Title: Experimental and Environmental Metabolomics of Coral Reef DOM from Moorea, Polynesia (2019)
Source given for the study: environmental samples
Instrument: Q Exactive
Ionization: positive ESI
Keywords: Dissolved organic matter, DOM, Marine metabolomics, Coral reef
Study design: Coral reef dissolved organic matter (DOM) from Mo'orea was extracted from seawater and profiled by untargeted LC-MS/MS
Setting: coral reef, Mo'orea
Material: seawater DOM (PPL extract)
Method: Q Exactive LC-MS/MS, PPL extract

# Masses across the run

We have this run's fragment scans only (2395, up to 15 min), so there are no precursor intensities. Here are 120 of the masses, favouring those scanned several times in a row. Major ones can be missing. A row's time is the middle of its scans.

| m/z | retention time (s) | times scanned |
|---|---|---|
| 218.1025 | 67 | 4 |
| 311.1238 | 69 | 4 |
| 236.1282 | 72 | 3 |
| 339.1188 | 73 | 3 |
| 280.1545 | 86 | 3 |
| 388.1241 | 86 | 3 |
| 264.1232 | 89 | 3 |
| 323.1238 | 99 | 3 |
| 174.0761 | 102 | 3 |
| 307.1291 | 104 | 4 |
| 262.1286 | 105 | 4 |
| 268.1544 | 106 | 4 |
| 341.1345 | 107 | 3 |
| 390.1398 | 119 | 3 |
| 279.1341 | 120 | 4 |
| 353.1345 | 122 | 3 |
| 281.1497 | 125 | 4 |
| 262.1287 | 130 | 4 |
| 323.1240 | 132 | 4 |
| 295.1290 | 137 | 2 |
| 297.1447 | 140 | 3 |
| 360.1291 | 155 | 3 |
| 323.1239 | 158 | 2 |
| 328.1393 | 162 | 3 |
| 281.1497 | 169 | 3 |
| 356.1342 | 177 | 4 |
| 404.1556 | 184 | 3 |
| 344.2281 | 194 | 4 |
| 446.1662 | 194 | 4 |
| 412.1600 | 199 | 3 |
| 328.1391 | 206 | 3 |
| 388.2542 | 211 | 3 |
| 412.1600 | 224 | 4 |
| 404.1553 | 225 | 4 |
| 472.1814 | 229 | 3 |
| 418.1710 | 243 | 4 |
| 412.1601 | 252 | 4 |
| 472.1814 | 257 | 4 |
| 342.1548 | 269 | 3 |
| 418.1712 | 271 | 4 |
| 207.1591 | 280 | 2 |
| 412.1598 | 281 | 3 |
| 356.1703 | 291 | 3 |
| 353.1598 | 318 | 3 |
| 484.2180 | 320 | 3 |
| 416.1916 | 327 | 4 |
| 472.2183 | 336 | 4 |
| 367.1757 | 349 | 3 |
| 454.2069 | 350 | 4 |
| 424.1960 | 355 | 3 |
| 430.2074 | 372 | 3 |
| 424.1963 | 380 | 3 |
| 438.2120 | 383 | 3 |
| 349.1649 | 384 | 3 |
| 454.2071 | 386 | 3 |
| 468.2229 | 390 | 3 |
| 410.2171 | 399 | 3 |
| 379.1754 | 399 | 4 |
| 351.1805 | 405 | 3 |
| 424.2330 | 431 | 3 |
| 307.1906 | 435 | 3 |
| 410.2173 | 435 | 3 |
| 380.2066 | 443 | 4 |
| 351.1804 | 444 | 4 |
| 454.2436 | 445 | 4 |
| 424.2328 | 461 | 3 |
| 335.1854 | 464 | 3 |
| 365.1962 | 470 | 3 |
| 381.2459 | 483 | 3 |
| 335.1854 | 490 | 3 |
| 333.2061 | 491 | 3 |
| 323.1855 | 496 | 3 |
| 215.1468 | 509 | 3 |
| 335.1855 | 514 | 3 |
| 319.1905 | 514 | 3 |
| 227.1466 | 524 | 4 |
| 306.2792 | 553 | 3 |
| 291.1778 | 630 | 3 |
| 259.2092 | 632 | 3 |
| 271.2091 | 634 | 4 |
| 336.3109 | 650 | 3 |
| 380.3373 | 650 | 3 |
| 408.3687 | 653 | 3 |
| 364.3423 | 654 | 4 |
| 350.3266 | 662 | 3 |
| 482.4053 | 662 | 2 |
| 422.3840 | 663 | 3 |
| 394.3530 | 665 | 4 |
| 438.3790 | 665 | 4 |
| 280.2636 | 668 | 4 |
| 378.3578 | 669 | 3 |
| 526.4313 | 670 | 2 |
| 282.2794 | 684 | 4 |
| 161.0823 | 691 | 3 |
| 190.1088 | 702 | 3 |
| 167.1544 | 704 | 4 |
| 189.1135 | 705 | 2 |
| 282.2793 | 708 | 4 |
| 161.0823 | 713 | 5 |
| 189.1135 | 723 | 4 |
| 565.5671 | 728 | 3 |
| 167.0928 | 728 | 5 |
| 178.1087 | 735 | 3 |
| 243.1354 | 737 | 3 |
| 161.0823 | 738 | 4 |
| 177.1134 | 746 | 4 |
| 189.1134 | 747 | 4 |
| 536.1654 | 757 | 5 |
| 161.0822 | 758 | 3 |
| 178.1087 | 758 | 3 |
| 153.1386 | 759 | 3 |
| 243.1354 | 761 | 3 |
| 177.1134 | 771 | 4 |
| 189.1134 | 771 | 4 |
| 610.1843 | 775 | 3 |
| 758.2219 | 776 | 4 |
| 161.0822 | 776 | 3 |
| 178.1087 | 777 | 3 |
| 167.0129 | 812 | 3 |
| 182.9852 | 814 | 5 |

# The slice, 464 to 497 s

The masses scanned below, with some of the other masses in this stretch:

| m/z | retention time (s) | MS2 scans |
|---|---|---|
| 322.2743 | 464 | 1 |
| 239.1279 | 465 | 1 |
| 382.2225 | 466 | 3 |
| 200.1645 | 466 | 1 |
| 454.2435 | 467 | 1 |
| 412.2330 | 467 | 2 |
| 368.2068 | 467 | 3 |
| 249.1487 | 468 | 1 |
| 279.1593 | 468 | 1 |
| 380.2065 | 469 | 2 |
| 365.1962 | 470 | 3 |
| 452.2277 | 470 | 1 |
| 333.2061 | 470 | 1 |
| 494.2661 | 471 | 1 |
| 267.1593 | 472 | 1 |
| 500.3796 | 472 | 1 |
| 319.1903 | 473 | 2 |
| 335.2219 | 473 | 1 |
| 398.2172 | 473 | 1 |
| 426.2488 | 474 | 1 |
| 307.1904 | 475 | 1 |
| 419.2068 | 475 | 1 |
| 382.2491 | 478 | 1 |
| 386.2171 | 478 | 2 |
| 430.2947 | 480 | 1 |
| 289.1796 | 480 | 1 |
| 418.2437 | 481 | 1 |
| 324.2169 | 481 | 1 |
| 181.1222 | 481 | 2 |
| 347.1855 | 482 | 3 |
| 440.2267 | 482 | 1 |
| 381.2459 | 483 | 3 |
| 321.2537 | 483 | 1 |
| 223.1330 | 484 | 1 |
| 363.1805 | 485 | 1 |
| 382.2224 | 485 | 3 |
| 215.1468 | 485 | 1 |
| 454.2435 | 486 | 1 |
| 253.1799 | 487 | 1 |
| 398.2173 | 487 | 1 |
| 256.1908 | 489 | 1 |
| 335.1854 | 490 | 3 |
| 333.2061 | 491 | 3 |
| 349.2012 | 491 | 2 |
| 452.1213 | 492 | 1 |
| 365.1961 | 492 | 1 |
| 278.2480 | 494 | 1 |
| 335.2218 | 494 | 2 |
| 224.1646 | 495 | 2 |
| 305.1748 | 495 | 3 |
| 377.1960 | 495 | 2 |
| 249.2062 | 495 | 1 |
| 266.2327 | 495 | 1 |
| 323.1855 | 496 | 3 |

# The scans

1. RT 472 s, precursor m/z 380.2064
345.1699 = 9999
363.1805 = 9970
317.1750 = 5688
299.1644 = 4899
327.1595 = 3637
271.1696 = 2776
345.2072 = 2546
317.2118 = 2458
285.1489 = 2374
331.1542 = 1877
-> Likely formula C20H26O6 ([M+NH4]+, ion C20H30NO6+). Confidence 0.96.
Peak formulas, by exact mass:
  271.1696 = C18H23O2+
  285.1489 = C18H21O3+
  299.1644 = C19H23O3+
  317.1750 = C19H25O4+ loss of CH5NO2
  327.1595 = C20H23O4+ loss of 2 H2O + NH3
  331.1542 = C19H23O5+
  345.1699 = C20H25O5+ loss of H2O + NH3
  363.1805 = C20H27O6+ loss of NH3

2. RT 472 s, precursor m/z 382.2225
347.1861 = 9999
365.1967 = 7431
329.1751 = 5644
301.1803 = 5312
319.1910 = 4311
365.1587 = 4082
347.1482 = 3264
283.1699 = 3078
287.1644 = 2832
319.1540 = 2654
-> Likely formula C20H28O6 ([M+NH4]+, ion C20H32NO6+). Confidence 0.98.
Peak formulas, by exact mass:
  283.1699 = C19H23O2+
  287.1644 = C18H23O3+
  301.1803 = C19H25O3+
  319.1540 = C18H23O5+
  319.1910 = C19H27O4+ loss of CH5NO2
  329.1751 = C20H25O4+ loss of 2 H2O + NH3
  347.1861 = C20H27O5+ loss of H2O + NH3
  365.1967 = C20H29O6+ loss of NH3

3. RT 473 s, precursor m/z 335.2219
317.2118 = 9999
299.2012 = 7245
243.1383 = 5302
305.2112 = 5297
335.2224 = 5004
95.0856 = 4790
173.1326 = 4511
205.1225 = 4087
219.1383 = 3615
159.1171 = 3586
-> Composition C20H31O4+; not identified further. Confidence 1.00.
Peak formulas, by exact mass:
  95.0856 = C7H11+
  159.1171 = C12H15+
  173.1326 = C13H17+
  205.1225 = C13H17O2+
  219.1383 = C14H19O2+
  299.2012 = C20H27O2+ loss of 2 H2O
  305.2112 = C19H29O3+ loss of CH2O
  317.2118 = C20H29O3+ loss of H2O
  335.2224 = precursor

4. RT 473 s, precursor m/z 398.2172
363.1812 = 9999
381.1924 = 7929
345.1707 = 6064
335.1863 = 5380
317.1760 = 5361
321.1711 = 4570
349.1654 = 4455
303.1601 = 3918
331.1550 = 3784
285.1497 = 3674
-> Likely formula C20H28O7 ([M+NH4]+, ion C20H32NO7+). Confidence 0.96.
Peak formulas, by exact mass:
  303.1601 = C18H23O4+
  331.1550 = C19H23O5+
  335.1863 = C19H27O5+ loss of CH5NO2
  345.1707 = C20H25O5+ loss of 2 H2O + NH3
  349.1654 = C19H25O6+
  363.1812 = C20H27O6+ loss of H2O + NH3

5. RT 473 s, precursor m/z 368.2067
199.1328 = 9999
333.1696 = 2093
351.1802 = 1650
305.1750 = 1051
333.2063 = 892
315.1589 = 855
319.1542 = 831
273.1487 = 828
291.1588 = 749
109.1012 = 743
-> Likely formula C19H26O6 ([M+NH4]+, ion C19H30NO6+). Confidence 0.92.
Peak formulas, by exact mass:
  109.1012 = C8H13+
  199.1328 = C11H19O3+
  273.1487 = C17H21O3+
  291.1588 = C17H23O4+ loss of C2H7NO2
  305.1750 = C18H25O4+ loss of CH5NO2
  315.1589 = C19H23O4+ loss of 2 H2O + NH3
  319.1542 = C18H23O5+
  333.1696 = C19H25O5+ loss of H2O + NH3
  351.1802 = C19H27O6+ loss of NH3

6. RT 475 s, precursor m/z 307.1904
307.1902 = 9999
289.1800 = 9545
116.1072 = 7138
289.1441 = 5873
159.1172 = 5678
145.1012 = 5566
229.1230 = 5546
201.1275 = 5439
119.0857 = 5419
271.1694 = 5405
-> Composition C18H27O4+; not identified further. Confidence 1.00.
Peak formulas, by exact mass:
  119.0857 = C9H11+
  145.1012 = C11H13+
  159.1172 = C12H15+
  201.1275 = C14H17O+
  229.1230 = C15H17O2+
  271.1694 = C18H23O2+ loss of 2 H2O
  289.1800 = C18H25O3+ loss of H2O
  307.1902 = precursor

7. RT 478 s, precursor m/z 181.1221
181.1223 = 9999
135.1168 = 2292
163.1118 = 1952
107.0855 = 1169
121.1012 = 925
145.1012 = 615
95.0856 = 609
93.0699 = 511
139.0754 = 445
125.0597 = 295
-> C11H16O2, seen as [M+H]+. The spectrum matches Dihydroactinidiolide, CC1(C)CCCC2(C)OC(=O)C=C12 (MSI level 2).
Peak formulas, by exact mass:
  93.0699 = C7H9+ loss of C4H8O2
  95.0856 = C7H11+ loss of C4H6O2
  107.0855 = C8H11+ loss of C3H6O2
  121.1012 = C9H13+ loss of C2H4O2
  125.0597 = C7H9O2+ loss of C4H8
  135.1168 = C10H15+ loss of CH2O2
  139.0754 = C8H11O2+ loss of C3H6
  145.1012 = C11H13+ loss of 2 H2O
  163.1118 = C11H15O+ loss of H2O
  181.1223 = precursor

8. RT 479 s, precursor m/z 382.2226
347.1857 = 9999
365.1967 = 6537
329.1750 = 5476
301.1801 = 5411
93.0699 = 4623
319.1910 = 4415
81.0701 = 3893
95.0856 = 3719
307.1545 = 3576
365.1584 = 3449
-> Likely formula C20H28O6 ([M+NH4]+, ion C20H32NO6+). Confidence 0.94.
Peak formulas, by exact mass:
  81.0701 = C6H9+
  93.0699 = C7H9+
  95.0856 = C7H11+
  301.1801 = C19H25O3+
  307.1545 = C17H23O5+ loss of C3H9NO
  319.1910 = C19H27O4+ loss of CH5NO2
  329.1750 = C20H25O4+ loss of 2 H2O + NH3
  347.1857 = C20H27O5+ loss of H2O + NH3
  365.1967 = C20H29O6+ loss of NH3

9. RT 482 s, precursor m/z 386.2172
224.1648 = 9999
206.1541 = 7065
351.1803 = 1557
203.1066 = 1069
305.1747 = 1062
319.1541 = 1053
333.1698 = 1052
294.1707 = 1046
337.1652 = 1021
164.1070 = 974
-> Composition C19H32NO7+; not identified further. Confidence 0.99.
Peak formulas, by exact mass:
  164.1070 = C10H14NO+
  203.1066 = C13H15O2+
  206.1541 = C13H20NO+
  224.1648 = C13H22NO2+
  294.1707 = C16H24NO4+ loss of C3H8O3
  305.1747 = C18H25O4+
  319.1541 = C18H23O5+
  333.1698 = C19H25O5+ loss of 2 H2O + NH3
  337.1652 = C18H25O6+
  351.1803 = C19H27O6+ loss of H2O + NH3

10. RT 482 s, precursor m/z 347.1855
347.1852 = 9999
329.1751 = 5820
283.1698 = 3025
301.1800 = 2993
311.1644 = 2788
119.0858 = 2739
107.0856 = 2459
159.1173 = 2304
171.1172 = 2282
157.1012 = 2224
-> Composition C20H27O5+; not identified further. Confidence 1.00.
Peak formulas, by exact mass:
  107.0856 = C8H11+
  119.0858 = C9H11+
  157.1012 = C12H13+
  159.1173 = C12H15+
  171.1172 = C13H15+
  283.1698 = C19H23O2+ loss of CH2O2 + H2O
  301.1800 = C19H25O3+ loss of CH2O2
  311.1644 = C20H23O3+ loss of 2 H2O
  329.1751 = C20H25O4+ loss of H2O
  347.1852 = precursor

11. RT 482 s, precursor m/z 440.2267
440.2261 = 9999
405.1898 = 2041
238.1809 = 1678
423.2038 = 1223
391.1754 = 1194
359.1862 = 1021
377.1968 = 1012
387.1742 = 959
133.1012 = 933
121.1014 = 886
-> Composition C22H34NO8+; not identified further. Confidence 1.00.
Peak formulas, by exact mass:
  121.1014 = C9H13+
  133.1012 = C10H13+
  238.1809 = C14H24NO2+
  359.1862 = C21H27O5+
  377.1968 = C21H29O6+ loss of CH5NO2
  391.1754 = C21H27O7+
  405.1898 = C22H29O7+ loss of H2O + NH3
  440.2261 = precursor

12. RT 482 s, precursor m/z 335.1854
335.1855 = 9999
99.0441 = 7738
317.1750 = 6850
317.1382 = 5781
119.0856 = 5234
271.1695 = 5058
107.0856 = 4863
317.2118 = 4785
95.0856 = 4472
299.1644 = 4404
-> Composition C19H27O5+; not identified further. Confidence 0.98.
Peak formulas, by exact mass:
  95.0856 = C7H11+
  99.0441 = C5H7O2+
  107.0856 = C8H11+
  119.0856 = C9H11+
  271.1695 = C18H23O2+ loss of CH2O2 + H2O
  299.1644 = C19H23O3+ loss of 2 H2O
  317.1750 = C19H25O4+ loss of H2O
  335.1855 = precursor
Structure candidates for C19H28O6 [M+H-H2O]+, most likely first:
  CC12CCC3C(COC(=O)C4CC(O)C(O)CC43C)C1CCC(=O)O2, p=0.08
  CC12CCC3C(CC(=O)OC4CC(O)C(O)CC43C)C1CCC(=O)O2, p=0.04
  something else, p=0.88

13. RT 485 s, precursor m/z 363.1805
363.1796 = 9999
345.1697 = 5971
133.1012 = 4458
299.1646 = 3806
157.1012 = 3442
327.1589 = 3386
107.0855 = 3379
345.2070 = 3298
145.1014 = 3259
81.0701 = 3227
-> Composition C20H27O6+; not identified further. Confidence 1.00.
Peak formulas, by exact mass:
  81.0701 = C6H9+
  107.0855 = C8H11+
  133.1012 = C10H13+
  145.1014 = C11H13+
  157.1012 = C12H13+
  299.1646 = C19H23O3+ loss of CH2O2 + H2O
  327.1589 = C20H23O4+ loss of 2 H2O
  345.1697 = C20H25O5+ loss of H2O
  363.1796 = precursor

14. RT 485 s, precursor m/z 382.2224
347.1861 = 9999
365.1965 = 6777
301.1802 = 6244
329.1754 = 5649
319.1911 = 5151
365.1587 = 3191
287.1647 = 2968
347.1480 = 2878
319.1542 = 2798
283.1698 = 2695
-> Likely formula C20H28O6 ([M+NH4]+, ion C20H32NO6+). Confidence 0.98.
Peak formulas, by exact mass:
  283.1698 = C19H23O2+
  287.1647 = C18H23O3+
  301.1802 = C19H25O3+
  319.1542 = C18H23O5+
  319.1911 = C19H27O4+ loss of CH5NO2
  329.1754 = C20H25O4+ loss of 2 H2O + NH3
  347.1861 = C20H27O5+ loss of H2O + NH3
  365.1965 = C20H29O6+ loss of NH3

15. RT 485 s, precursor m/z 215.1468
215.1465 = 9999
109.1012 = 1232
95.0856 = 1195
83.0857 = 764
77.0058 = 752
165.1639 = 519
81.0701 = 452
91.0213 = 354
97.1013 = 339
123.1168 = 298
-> Likely formula C12H22OS ([M+H]+, ion C12H23OS+). Confidence 0.90.
Peak formulas, by exact mass:
  77.0058 = C2H5OS+
  81.0701 = C6H9+
  83.0857 = C6H11+
  91.0213 = C3H7OS+
  95.0856 = C7H11+
  97.1013 = C7H13+
  109.1012 = C8H13+
  123.1168 = C9H15+ loss of C3H8OS
  165.1639 = C12H21+ loss of H2OS
  215.1465 = precursor

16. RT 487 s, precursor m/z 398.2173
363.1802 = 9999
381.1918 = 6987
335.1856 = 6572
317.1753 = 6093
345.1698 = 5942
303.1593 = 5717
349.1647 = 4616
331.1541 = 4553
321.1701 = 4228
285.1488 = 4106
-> Likely formula C20H28O7 ([M+NH4]+, ion C20H32NO7+). Confidence 0.96.
Peak formulas, by exact mass:
  285.1488 = C18H21O3+
  303.1593 = C18H23O4+
  317.1753 = C19H25O4+
  321.1701 = C18H25O5+ loss of C2H7NO2
  331.1541 = C19H23O5+
  335.1856 = C19H27O5+ loss of CH5NO2
  345.1698 = C20H25O5+ loss of 2 H2O + NH3
  349.1647 = C19H25O6+
  363.1802 = C20H27O6+ loss of H2O + NH3
  381.1918 = C20H29O7+ loss of NH3

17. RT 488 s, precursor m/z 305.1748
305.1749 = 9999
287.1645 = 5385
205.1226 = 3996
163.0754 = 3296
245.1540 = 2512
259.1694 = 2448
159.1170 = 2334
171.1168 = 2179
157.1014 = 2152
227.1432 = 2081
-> Composition C18H25O4+; not identified further. Confidence 1.00.
Peak formulas, by exact mass:
  157.1014 = C12H13+
  159.1170 = C12H15+
  163.0754 = C10H11O2+
  171.1168 = C13H15+
  205.1226 = C13H17O2+
  227.1432 = C16H19O+ loss of C2H6O3
  245.1540 = C16H21O2+ loss of C2H4O2
  259.1694 = C17H23O2+ loss of CH2O2
  287.1645 = C18H23O3+ loss of H2O
  305.1749 = precursor

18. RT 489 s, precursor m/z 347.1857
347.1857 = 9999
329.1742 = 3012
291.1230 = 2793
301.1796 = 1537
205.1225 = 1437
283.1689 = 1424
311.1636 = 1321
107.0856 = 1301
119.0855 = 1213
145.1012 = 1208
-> Composition C20H27O5+; not identified further. Confidence 1.00.
Peak formulas, by exact mass:
  107.0856 = C8H11+
  119.0855 = C9H11+
  145.1012 = C11H13+
  205.1225 = C13H17O2+
  283.1689 = C19H23O2+ loss of CH2O2 + H2O
  291.1230 = C16H19O5+ loss of C4H8
  301.1796 = C19H25O3+ loss of CH2O2
  311.1636 = C20H23O3+ loss of 2 H2O
  329.1742 = C20H25O4+ loss of H2O
  347.1857 = precursor

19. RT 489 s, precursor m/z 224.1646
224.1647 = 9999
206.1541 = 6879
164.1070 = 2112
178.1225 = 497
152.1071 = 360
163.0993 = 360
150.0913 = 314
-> Composition C13H22NO2+; not identified further. Confidence 1.00.
Peak formulas, by exact mass:
  150.0913 = C9H12NO+ loss of C4H10O
  152.1071 = C9H14NO+ loss of C4H8O
  164.1070 = C10H14NO+ loss of C3H8O
  178.1225 = C11H16NO+ loss of C2H6O
  206.1541 = C13H20NO+ loss of H2O
  224.1647 = precursor

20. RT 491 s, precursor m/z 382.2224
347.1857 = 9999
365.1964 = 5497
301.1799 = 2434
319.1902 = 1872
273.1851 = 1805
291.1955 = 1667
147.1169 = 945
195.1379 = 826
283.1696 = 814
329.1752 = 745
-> Likely formula C20H28O6 ([M+NH4]+, ion C20H32NO6+). Confidence 1.00.
Peak formulas, by exact mass:
  147.1169 = C11H15+
  195.1379 = C12H19O2+
  273.1851 = C18H25O2+
  283.1696 = C19H23O2+
  291.1955 = C18H27O3+ loss of C2H5NO3
  301.1799 = C19H25O3+
  319.1902 = C19H27O4+ loss of CH5NO2
  329.1752 = C20H25O4+ loss of 2 H2O + NH3
  347.1857 = C20H27O5+ loss of H2O + NH3
  365.1964 = C20H29O6+ loss of NH3

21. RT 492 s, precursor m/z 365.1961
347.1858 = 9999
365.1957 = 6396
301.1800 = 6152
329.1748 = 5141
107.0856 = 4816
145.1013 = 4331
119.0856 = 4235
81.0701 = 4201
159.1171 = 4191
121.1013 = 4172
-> Composition C20H29O6+; not identified further. Confidence 1.00.
Peak formulas, by exact mass:
  81.0701 = C6H9+
  107.0856 = C8H11+
  119.0856 = C9H11+
  121.1013 = C9H13+
  145.1013 = C11H13+
  159.1171 = C12H15+
  301.1800 = C19H25O3+ loss of CH2O2 + H2O
  329.1748 = C20H25O4+ loss of 2 H2O
  347.1858 = C20H27O5+ loss of H2O
  365.1957 = precursor

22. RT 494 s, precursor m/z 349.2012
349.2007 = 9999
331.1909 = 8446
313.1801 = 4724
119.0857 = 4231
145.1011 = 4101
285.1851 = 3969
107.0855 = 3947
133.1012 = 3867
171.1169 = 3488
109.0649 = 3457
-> Likely formula C20H28O5 ([M+H]+, ion C20H29O5+). Confidence 0.90.
Peak formulas, by exact mass:
  107.0855 = C8H11+
  109.0649 = C7H9O+
  119.0857 = C9H11+
  133.1012 = C10H13+
  145.1011 = C11H13+
  171.1169 = C13H15+
  285.1851 = C19H25O2+ loss of CH2O2 + H2O
  313.1801 = C20H25O3+ loss of 2 H2O
  331.1909 = C20H27O4+ loss of H2O
  349.2007 = precursor

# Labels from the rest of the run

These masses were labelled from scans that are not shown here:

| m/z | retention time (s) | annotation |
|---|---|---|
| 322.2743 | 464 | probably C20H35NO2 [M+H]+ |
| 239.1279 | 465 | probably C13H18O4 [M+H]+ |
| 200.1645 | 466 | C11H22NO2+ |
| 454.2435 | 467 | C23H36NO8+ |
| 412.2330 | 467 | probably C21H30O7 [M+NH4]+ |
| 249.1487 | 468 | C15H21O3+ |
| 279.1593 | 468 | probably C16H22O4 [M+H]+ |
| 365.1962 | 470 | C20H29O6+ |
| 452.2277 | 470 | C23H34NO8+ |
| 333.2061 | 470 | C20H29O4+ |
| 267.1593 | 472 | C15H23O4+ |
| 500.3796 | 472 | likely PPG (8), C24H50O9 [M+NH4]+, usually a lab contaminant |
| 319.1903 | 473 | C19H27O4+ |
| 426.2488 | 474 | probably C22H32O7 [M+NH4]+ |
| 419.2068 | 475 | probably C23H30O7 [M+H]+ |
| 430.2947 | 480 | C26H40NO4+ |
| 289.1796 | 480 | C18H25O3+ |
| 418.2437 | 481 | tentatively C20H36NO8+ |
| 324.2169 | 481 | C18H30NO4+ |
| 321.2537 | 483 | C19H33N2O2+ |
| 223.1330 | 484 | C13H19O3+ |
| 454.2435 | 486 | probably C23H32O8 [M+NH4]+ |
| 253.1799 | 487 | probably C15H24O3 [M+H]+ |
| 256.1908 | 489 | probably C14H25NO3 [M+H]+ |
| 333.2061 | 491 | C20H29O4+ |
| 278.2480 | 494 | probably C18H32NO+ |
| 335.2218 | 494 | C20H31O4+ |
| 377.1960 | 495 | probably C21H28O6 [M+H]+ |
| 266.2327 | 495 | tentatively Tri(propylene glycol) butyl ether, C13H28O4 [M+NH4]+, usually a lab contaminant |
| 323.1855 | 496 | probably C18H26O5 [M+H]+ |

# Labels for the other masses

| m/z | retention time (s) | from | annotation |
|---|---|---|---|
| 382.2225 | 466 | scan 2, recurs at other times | probably C20H28O6 [M+NH4]+ (perhaps background, or a peak's tail) |
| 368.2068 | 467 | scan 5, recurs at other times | probably C19H26O6 [M+NH4]+ (perhaps background, or a peak's tail) |
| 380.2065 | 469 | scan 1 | probably C20H26O6 [M+NH4]+ |
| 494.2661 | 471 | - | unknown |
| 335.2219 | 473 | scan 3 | C20H31O4+ |
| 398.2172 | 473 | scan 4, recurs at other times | probably C20H28O7 [M+NH4]+ (perhaps background, or a peak's tail) |
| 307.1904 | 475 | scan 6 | C18H27O4+ |
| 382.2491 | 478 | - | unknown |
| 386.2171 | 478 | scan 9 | C19H32NO7+ |
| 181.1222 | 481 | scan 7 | putatively Dihydroactinidiolide, C11H16O2 [M+H]+ |
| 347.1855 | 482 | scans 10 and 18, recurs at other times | C20H27O5+ (perhaps background, or a peak's tail) |
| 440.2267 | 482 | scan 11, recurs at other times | C22H34NO8+ (perhaps background, or a peak's tail) |
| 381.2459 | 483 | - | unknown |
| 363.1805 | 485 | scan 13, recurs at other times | C20H27O6+ (perhaps background, or a peak's tail) |
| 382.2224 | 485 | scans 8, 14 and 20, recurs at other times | probably C20H28O6 [M+NH4]+ (perhaps background, or a peak's tail) |
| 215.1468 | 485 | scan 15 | probably C12H22OS [M+H]+ |
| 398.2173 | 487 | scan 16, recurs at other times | probably C20H28O7 [M+NH4]+ (perhaps background, or a peak's tail) |
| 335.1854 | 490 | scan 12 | C19H27O5+ |
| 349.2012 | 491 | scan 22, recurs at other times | probably C20H28O5 [M+H]+ (perhaps background, or a peak's tail) |
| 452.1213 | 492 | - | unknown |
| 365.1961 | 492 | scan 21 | C20H29O6+ |
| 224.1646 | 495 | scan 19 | C13H22NO2+ |
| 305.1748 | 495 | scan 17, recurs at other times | C18H25O4+ (perhaps background, or a peak's tail) |
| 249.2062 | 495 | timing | probably [M+H]+ of the molecule that gives 266.2327 (tentatively Tri(propylene glycol) butyl ether), usually a lab contaminant |

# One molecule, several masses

- At 495 s, 2 masses probably come from one molecule, tentatively Tri(propylene glycol) butyl ether (C13H28O4), usually a lab contaminant: 266.2327 [M+NH4]+ and 249.2062 [M+H]+.